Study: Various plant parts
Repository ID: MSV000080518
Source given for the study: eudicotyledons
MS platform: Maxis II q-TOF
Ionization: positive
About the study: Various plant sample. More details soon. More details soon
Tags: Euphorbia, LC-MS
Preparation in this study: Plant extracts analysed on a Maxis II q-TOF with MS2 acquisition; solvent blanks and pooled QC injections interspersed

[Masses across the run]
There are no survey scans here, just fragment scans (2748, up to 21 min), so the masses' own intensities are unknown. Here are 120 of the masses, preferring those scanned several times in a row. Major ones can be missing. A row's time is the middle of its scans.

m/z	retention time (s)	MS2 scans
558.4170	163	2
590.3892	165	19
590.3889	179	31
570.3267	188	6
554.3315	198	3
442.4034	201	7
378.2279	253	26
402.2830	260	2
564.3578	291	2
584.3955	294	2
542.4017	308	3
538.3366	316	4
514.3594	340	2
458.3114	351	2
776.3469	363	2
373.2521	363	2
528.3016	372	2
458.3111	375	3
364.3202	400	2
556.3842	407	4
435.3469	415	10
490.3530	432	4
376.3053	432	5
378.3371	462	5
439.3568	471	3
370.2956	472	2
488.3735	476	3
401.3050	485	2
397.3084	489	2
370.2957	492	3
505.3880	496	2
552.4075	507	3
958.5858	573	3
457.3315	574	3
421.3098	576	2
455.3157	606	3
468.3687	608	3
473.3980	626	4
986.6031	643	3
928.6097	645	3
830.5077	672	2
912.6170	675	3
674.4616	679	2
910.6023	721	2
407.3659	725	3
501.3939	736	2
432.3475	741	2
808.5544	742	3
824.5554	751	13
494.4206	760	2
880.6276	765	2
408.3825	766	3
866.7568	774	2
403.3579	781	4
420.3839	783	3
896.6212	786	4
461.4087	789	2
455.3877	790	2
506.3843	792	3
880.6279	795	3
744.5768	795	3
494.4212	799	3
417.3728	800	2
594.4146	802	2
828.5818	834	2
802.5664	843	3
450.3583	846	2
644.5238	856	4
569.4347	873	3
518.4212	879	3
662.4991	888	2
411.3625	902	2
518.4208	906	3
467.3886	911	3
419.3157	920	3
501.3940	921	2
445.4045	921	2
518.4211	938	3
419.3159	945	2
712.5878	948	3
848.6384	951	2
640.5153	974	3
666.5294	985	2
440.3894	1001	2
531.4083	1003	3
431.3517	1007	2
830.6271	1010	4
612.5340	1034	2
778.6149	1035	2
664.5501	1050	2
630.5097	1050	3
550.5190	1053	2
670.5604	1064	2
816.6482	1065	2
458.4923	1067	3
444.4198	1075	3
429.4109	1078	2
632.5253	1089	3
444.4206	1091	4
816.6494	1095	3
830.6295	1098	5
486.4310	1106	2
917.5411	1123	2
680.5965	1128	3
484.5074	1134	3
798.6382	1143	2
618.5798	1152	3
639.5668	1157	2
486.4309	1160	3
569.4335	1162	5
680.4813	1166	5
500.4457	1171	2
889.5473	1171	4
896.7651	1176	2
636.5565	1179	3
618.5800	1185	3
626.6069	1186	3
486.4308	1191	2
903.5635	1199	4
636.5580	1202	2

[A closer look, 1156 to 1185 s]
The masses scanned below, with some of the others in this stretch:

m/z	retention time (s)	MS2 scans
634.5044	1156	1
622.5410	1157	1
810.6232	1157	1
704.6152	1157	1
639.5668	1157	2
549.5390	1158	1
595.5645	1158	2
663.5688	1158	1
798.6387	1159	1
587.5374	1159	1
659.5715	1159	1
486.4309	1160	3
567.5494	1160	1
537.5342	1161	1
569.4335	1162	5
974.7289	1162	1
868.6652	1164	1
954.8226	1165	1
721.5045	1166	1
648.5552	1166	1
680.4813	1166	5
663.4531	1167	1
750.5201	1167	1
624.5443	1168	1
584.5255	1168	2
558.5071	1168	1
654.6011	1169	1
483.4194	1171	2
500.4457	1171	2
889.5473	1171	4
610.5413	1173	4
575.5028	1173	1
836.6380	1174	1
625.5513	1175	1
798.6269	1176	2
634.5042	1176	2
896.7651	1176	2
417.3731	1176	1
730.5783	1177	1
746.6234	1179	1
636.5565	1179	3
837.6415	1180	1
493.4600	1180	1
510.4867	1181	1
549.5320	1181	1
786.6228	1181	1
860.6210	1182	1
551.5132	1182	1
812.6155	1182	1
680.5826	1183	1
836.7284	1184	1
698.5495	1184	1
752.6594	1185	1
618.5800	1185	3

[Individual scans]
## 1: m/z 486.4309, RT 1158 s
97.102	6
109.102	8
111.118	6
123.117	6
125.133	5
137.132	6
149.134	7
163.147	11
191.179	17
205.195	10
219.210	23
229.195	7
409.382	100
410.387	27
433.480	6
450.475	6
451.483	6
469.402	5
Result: Ion C32H56NO2+, likely [M+NH4]+ of C32H52O2; structure open. Likely class: Prenol lipids.
Chance of each structure for C32H52O2 [M+NH4]+:
- lupeol acetate, C=C(C)C1CCC2(C)CCC3(C)C(CCC4C5(C)CCC(OC(C)=O)C(C)(C)C5CCC43C)C12: 0.18
- taraxasterol acetate, C=C1CCC2(C)CCC3(C)C(CCC4C5(C)CCC(OC(C)=O)C(C)(C)C5CCC43C)C2C1C: 0.12
- Germanicol acetate, CC(=O)OC1CCC2(C)C(CCC3(C)C2CCC2C4=CC(C)(C)CCC4(C)CCC23C)C1(C)C: 0.09
- none of these: 0.61
Assigned peaks:
- 109.102 = C8H13+
- 111.118 = C8H15+
- 125.133 = C9H17+
- 137.132 = C10H17+
- 191.179 = C14H23+
- 205.195 = C15H25+
- 219.210 = C16H27+
- 229.195 = C17H25+
- 409.382 = C30H49+

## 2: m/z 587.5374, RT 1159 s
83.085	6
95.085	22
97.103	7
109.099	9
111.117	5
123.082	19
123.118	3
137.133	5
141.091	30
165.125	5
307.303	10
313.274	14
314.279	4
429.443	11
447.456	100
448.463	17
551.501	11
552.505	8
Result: Low-mass fragments fit 141.091 C8H13O2+, 95.085 C7H11+. Ranked ion formulas (unconfirmed): C39H71O3+, score 0.16.

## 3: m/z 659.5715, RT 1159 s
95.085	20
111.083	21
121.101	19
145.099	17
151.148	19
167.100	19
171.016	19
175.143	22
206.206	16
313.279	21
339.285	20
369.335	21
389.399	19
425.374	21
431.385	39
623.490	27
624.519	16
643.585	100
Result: Ion formula probably C41H75N2O4+. Another ion of the same compound would help confirm this. Some main peaks are unassigned, so the spectrum may be mixed.

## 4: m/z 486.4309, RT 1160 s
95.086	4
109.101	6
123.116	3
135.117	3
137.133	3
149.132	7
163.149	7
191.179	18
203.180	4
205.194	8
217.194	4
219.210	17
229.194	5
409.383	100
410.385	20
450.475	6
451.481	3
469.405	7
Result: Ion C32H56NO2+, likely [M+NH4]+ of C32H52O2; structure open. Likely class: Prenol lipids.
Chance of each structure for C32H52O2 [M+NH4]+:
- lupeol acetate, C=C(C)C1CCC2(C)CCC3(C)C(CCC4C5(C)CCC(OC(C)=O)C(C)(C)C5CCC43C)C12: 0.19
- taraxasterol acetate, C=C1CCC2(C)CCC3(C)C(CCC4C5(C)CCC(OC(C)=O)C(C)(C)C5CCC43C)C2C1C: 0.12
- Germanicol acetate, CC(=O)OC1CCC2(C)C(CCC3(C)C2CCC2C4=CC(C)(C)CCC4(C)CCC23C)C1(C)C: 0.09
- none of these: 0.60
Assigned peaks:
- 109.101 = C8H13+
- 191.179 = C14H23+
- 205.194 = C15H25+
- 217.194 = C16H25+
- 409.383 = C30H49+
- 469.405 = C32H53O2+

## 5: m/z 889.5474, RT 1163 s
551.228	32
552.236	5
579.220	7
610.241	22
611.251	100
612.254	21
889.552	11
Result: Ion C54H73N4O7+, likely [M+H]+ of C54H72N4O7; structure open. Likely class: Tetrapyrroles and derivatives.
Assigned peaks:
- 551.228 = C32H31N4O5+
- 610.241 = C34H34N4O7+•
- 611.251 = C34H35N4O7+
- 889.552 = precursor

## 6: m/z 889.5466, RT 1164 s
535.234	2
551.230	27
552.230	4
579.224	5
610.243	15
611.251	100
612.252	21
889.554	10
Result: Ion C54H73N4O7+, likely [M+H]+ of C54H72N4O7; structure open. Likely class: Tetrapyrroles and derivatives.
Assigned peaks:
- 551.230 = C32H31N4O5+
- 579.224 = C33H31N4O6+
- 610.243 = C34H34N4O7+•
- 611.251 = C34H35N4O7+
- 889.554 = precursor

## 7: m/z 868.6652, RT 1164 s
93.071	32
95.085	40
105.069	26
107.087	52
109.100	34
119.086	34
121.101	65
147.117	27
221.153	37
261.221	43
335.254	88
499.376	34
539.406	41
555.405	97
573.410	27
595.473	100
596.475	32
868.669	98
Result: Low-mass fragments fit 119.086 C9H11+, 95.085 C7H11+.

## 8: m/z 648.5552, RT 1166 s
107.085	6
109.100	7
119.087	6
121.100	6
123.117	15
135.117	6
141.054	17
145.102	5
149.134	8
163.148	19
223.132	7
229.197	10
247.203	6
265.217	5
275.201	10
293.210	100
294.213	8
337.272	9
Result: No annotation.

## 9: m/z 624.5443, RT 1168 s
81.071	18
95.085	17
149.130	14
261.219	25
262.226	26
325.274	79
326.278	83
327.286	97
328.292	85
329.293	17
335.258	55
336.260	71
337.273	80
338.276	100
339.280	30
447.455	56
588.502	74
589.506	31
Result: Not annotated.

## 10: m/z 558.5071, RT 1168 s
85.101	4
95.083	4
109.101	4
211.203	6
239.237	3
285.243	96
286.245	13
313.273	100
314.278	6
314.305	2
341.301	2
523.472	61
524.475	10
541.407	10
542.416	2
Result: Fragments are those of a diacylglycerol. Mass fits DG 14:0_16:0, C33H64O5, as [M+NH4]+.
Assigned peaks:
- 285.243 = C17H33O3+
- 313.273 = C19H37O3+
- 523.472 = C33H63O4+

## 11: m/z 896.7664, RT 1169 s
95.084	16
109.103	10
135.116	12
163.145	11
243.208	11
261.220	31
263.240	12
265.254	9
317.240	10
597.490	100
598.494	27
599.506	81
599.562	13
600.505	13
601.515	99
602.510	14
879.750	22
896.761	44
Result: [M+NH4]+ of TG 54:6, C57H98O6 (rule-based lipid annotation).
Assigned peaks:
- 599.506 = C39H67O4+
- 599.562 = C37H75O5+
- 896.761 = precursor

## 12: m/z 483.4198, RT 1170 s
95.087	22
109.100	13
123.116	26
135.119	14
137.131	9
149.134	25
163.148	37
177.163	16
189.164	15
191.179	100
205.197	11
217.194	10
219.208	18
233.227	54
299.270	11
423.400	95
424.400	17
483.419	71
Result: Composition C33H55O2+; not identified further. Another ion of the same compound would help confirm this.
Assigned peaks:
- 177.163 = C13H21+
- 189.164 = C14H21+
- 191.179 = C14H23+
- 217.194 = C16H25+
- 233.227 = C17H29+
- 423.400 = C31H51+
- 483.419 = precursor

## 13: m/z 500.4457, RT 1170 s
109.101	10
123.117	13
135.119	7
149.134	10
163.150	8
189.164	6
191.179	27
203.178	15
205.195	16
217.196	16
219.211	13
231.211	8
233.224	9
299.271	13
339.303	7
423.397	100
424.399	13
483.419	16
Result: Ion C33H58NO2+, likely [M+NH4]+ of C33H54O2; structure open.
Assigned peaks:
- 109.101 = C8H13+
- 189.164 = C14H21+
- 191.179 = C14H23+
- 205.195 = C15H25+
- 217.196 = C16H25+
- 219.211 = C16H27+
- 231.211 = C17H27+
- 339.303 = C25H39+
- 423.397 = C31H51+
- 483.419 = C33H55O2+

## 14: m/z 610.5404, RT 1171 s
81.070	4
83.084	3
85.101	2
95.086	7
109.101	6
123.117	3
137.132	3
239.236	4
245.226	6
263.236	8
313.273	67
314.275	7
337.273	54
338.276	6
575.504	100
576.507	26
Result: The fragments point to diacylglycerol: DG 16:0_18:2, C37H68O5, [M+NH4]+. Double-bond positions are not determined.
Assigned peaks:
- 95.086 = C7H11+
- 109.101 = C8H13+
- 239.236 = C16H31O+
- 245.226 = C18H29+
- 263.236 = C18H31O+
- 313.273 = C19H37O3+
- 337.273 = C21H37O3+
- 575.504 = C37H67O4+

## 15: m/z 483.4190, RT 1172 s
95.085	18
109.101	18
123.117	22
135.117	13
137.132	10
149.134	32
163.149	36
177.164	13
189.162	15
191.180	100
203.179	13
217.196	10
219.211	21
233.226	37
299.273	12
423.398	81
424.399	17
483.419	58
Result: Elutes with scan 13, and together they fit one molecule, C33H54O2, as [M+NH4]+ there and [M+H]+ here. The ion is then C33H55O2+.
Assigned peaks:
- 95.085 = C7H11+
- 109.101 = C8H13+
- 137.132 = C10H17+
- 177.164 = C13H21+
- 191.180 = C14H23+
- 217.196 = C16H25+
- 219.211 = C16H27+
- 233.226 = C17H29+
- 299.273 = C22H35+
- 423.398 = C31H51+
- 483.419 = precursor

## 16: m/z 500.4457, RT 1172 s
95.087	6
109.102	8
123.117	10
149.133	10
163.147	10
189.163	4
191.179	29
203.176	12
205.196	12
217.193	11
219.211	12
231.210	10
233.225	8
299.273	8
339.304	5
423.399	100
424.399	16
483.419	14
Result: Ion C33H58NO2+, likely [M+NH4]+ of C33H54O2; structure open.
Assigned peaks:
- 109.102 = C8H13+
- 191.179 = C14H23+
- 205.196 = C15H25+
- 219.211 = C16H27+
- 231.210 = C17H27+
- 233.225 = C17H29+
- 299.273 = C22H35+
- 339.304 = C25H39+
- 423.399 = C31H51+
- 483.419 = C33H55O2+

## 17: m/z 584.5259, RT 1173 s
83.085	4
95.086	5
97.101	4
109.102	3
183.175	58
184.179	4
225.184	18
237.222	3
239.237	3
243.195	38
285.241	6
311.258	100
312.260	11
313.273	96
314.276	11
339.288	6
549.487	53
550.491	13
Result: diacylglycerol; DG 32:1; C35H66O5; [M+NH4]+.
Assigned peaks:
- 83.085 = C6H11+
- 95.086 = C7H11+
- 97.101 = C7H13+
- 183.175 = C12H23O+
- 225.184 = C14H25O2+
- 243.195 = C14H27O3+
- 285.241 = C17H33O3+
- 311.258 = C19H35O3+
- 313.273 = C19H37O3+
- 339.288 = C21H39O3+
- 549.487 = C35H65O4+

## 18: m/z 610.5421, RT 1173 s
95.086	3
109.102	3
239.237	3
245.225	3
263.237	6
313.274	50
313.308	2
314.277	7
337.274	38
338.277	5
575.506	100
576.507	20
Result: [M+NH4]+ of DG 16:0_18:2, C37H68O5 (rule-based lipid annotation).
Assigned peaks:
- 263.237 = C18H31O+
- 313.274 = C19H37O3+
- 337.274 = C21H37O3+
- 575.506 = C37H67O4+

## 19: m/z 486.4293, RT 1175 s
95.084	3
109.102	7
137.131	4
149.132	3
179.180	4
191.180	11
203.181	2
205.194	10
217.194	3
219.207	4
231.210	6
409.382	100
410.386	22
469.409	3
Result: Ion C32H56NO2+, likely [M+NH4]+ of C32H52O2; structure open.
Chance of each structure for C32H52O2 [M+NH4]+:
- lupeol acetate, C=C(C)C1CCC2(C)CCC3(C)C(CCC4C5(C)CCC(OC(C)=O)C(C)(C)C5CCC43C)C12: 0.19
- taraxasterol acetate, C=C1CCC2(C)CCC3(C)C(CCC4C5(C)CCC(OC(C)=O)C(C)(C)C5CCC43C)C2C1C: 0.12
- Germanicol acetate, CC(=O)OC1CCC2(C)C(CCC3(C)C2CCC2C4=CC(C)(C)CCC4(C)CCC23C)C1(C)C: 0.09
- none of these: 0.60
Assigned peaks:
- 109.102 = C8H13+
- 191.180 = C14H23+
- 205.194 = C15H25+
- 231.210 = C17H27+
- 409.382 = C30H49+

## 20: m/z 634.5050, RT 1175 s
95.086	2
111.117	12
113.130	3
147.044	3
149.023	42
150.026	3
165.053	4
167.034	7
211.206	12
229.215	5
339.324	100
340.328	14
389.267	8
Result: Ion C38H68NO6+, likely [M+NH4]+ of C38H64O6; structure open.
Assigned peaks:
- 111.117 = C8H15+
- 149.023 = C8H5O3+
- 167.034 = C8H7O4+
- 211.206 = C14H27O+
- 339.324 = C22H43O2+
- 389.267 = C24H37O4+

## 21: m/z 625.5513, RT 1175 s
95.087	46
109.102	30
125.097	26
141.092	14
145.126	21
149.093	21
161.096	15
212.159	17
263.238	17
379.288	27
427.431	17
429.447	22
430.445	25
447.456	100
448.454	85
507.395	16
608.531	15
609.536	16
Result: Low-mass fragments fit 109.102 C8H13+.

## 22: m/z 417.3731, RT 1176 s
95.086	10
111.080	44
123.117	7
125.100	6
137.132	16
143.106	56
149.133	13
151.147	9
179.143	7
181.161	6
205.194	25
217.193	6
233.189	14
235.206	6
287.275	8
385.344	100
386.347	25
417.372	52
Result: Ion C28H49O2+, likely [M+H]+ of C28H48O2; structure open.
Assigned peaks:
- 95.086 = C7H11+
- 111.080 = C7H11O+
- 137.132 = C10H17+
- 143.106 = C8H15O2+
- 151.147 = C11H19+
- 179.143 = C12H19O+
- 205.194 = C15H25+
- 233.189 = C16H25O+
- 235.206 = C16H27O+
- 417.372 = precursor

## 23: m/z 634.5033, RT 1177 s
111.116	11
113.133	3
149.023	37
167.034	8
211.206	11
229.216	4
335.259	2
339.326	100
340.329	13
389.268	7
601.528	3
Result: Ion C38H68NO6+, likely [M+NH4]+ of C38H64O6; structure open. Likely class: Benzene and substituted derivatives.
Assigned peaks:
- 111.116 = C8H15+
- 149.023 = C8H5O3+
- 167.034 = C8H7O4+
- 211.206 = C14H27O+
- 339.326 = C22H43O2+
- 389.268 = C24H37O4+

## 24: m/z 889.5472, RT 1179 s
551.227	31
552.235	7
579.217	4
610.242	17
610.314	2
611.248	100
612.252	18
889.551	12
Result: Ion C54H73N4O7+, likely [M+H]+ of C54H72N4O7; structure open. Likely class: Tetrapyrroles and derivatives.
Assigned peaks:
- 551.227 = C32H31N4O5+
- 610.242 = C34H34N4O7+•
- 611.248 = C34H35N4O7+
- 889.551 = precursor

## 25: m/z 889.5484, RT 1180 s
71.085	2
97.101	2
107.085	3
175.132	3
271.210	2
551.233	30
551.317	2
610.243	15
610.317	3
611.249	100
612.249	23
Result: Ion C54H73N4O7+, likely [M+H]+ of C54H72N4O7; structure open. Likely class: Tetrapyrroles and derivatives.
Assigned peaks:
- 610.243 = C34H34N4O7+•
- 611.249 = C34H35N4O7+

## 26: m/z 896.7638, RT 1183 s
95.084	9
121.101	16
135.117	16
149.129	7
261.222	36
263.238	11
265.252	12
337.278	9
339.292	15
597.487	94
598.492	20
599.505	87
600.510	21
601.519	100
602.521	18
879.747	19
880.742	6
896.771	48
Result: Ion C57H102NO6+, likely [M+NH4]+ of C57H98O6; structure open. Likely class: Glycerolipids.
Assigned peaks:
- 261.222 = C18H29O+
- 263.238 = C18H31O+
- 265.252 = C18H33O+
- 339.292 = C24H37N+•
- 597.487 = C39H65O4+
- 599.505 = C39H67O4+
- 601.519 = C39H69O4+
- 879.747 = C57H99O6+
- 880.742 = C56H98NO6+
- 896.771 = precursor

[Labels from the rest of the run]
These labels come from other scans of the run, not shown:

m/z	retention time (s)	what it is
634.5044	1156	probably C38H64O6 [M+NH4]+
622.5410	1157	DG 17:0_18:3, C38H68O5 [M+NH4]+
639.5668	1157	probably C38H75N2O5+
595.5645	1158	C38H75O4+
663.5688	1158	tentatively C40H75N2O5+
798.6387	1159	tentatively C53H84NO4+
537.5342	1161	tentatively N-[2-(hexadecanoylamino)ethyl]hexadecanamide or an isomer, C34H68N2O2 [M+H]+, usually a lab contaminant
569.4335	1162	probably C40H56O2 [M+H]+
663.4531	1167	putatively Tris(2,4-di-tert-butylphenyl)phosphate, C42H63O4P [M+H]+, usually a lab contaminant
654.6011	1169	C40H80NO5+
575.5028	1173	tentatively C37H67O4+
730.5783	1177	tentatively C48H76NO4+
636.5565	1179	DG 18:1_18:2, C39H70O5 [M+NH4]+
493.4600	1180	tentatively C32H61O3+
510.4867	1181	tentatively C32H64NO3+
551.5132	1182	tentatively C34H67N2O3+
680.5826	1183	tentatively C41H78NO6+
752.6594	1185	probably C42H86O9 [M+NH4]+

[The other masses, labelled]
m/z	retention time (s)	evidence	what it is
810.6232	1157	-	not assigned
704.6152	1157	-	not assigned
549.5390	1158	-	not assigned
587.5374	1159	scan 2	not assigned
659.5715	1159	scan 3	tentatively C41H75N2O4+ (the spectrum may be mixed)
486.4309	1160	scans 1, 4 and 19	probably C32H52O2 [M+NH4]+
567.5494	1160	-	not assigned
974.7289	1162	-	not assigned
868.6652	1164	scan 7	not assigned
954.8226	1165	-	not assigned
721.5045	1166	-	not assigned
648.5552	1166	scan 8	not assigned
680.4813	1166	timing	probably [M+NH4]+ of the molecule that gives 663.4531 (putatively Tris(2,4-di-tert-butylphenyl)phosphate), usually a lab contaminant
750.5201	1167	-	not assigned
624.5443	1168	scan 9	not assigned
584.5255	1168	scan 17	DG 32:1, C35H66O5 [M+NH4]+
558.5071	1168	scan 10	DG 14:0_16:0, C33H64O5 [M+NH4]+
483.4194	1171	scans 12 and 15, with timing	probably [M+H]+ of the molecule that gives 500.4457 (C33H54O2)
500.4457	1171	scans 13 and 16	probably C33H54O2 [M+NH4]+
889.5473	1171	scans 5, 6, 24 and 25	probably C54H72N4O7 [M+H]+
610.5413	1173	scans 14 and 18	DG 16:0_18:2, C37H68O5 [M+NH4]+
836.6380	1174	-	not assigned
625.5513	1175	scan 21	not assigned
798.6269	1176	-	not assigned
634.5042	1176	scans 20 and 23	probably C38H64O6 [M+NH4]+
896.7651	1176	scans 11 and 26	TG 54:6, C57H98O6 [M+NH4]+
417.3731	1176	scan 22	probably C28H48O2 [M+H]+
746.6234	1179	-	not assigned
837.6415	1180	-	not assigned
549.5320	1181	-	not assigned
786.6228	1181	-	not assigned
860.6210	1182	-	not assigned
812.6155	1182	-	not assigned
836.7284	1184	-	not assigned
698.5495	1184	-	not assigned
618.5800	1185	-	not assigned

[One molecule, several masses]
- At 1167 s, 2 masses probably come from one molecule, putatively Tris(2,4-di-tert-butylphenyl)phosphate (C42H63O4P), usually a lab contaminant: 663.4531 [M+H]+ and 680.4813 [M+NH4]+.
- At 1171 s, 2 masses probably come from one molecule, C33H54O2: 500.4457 [M+NH4]+ and 483.4194 [M+H]+.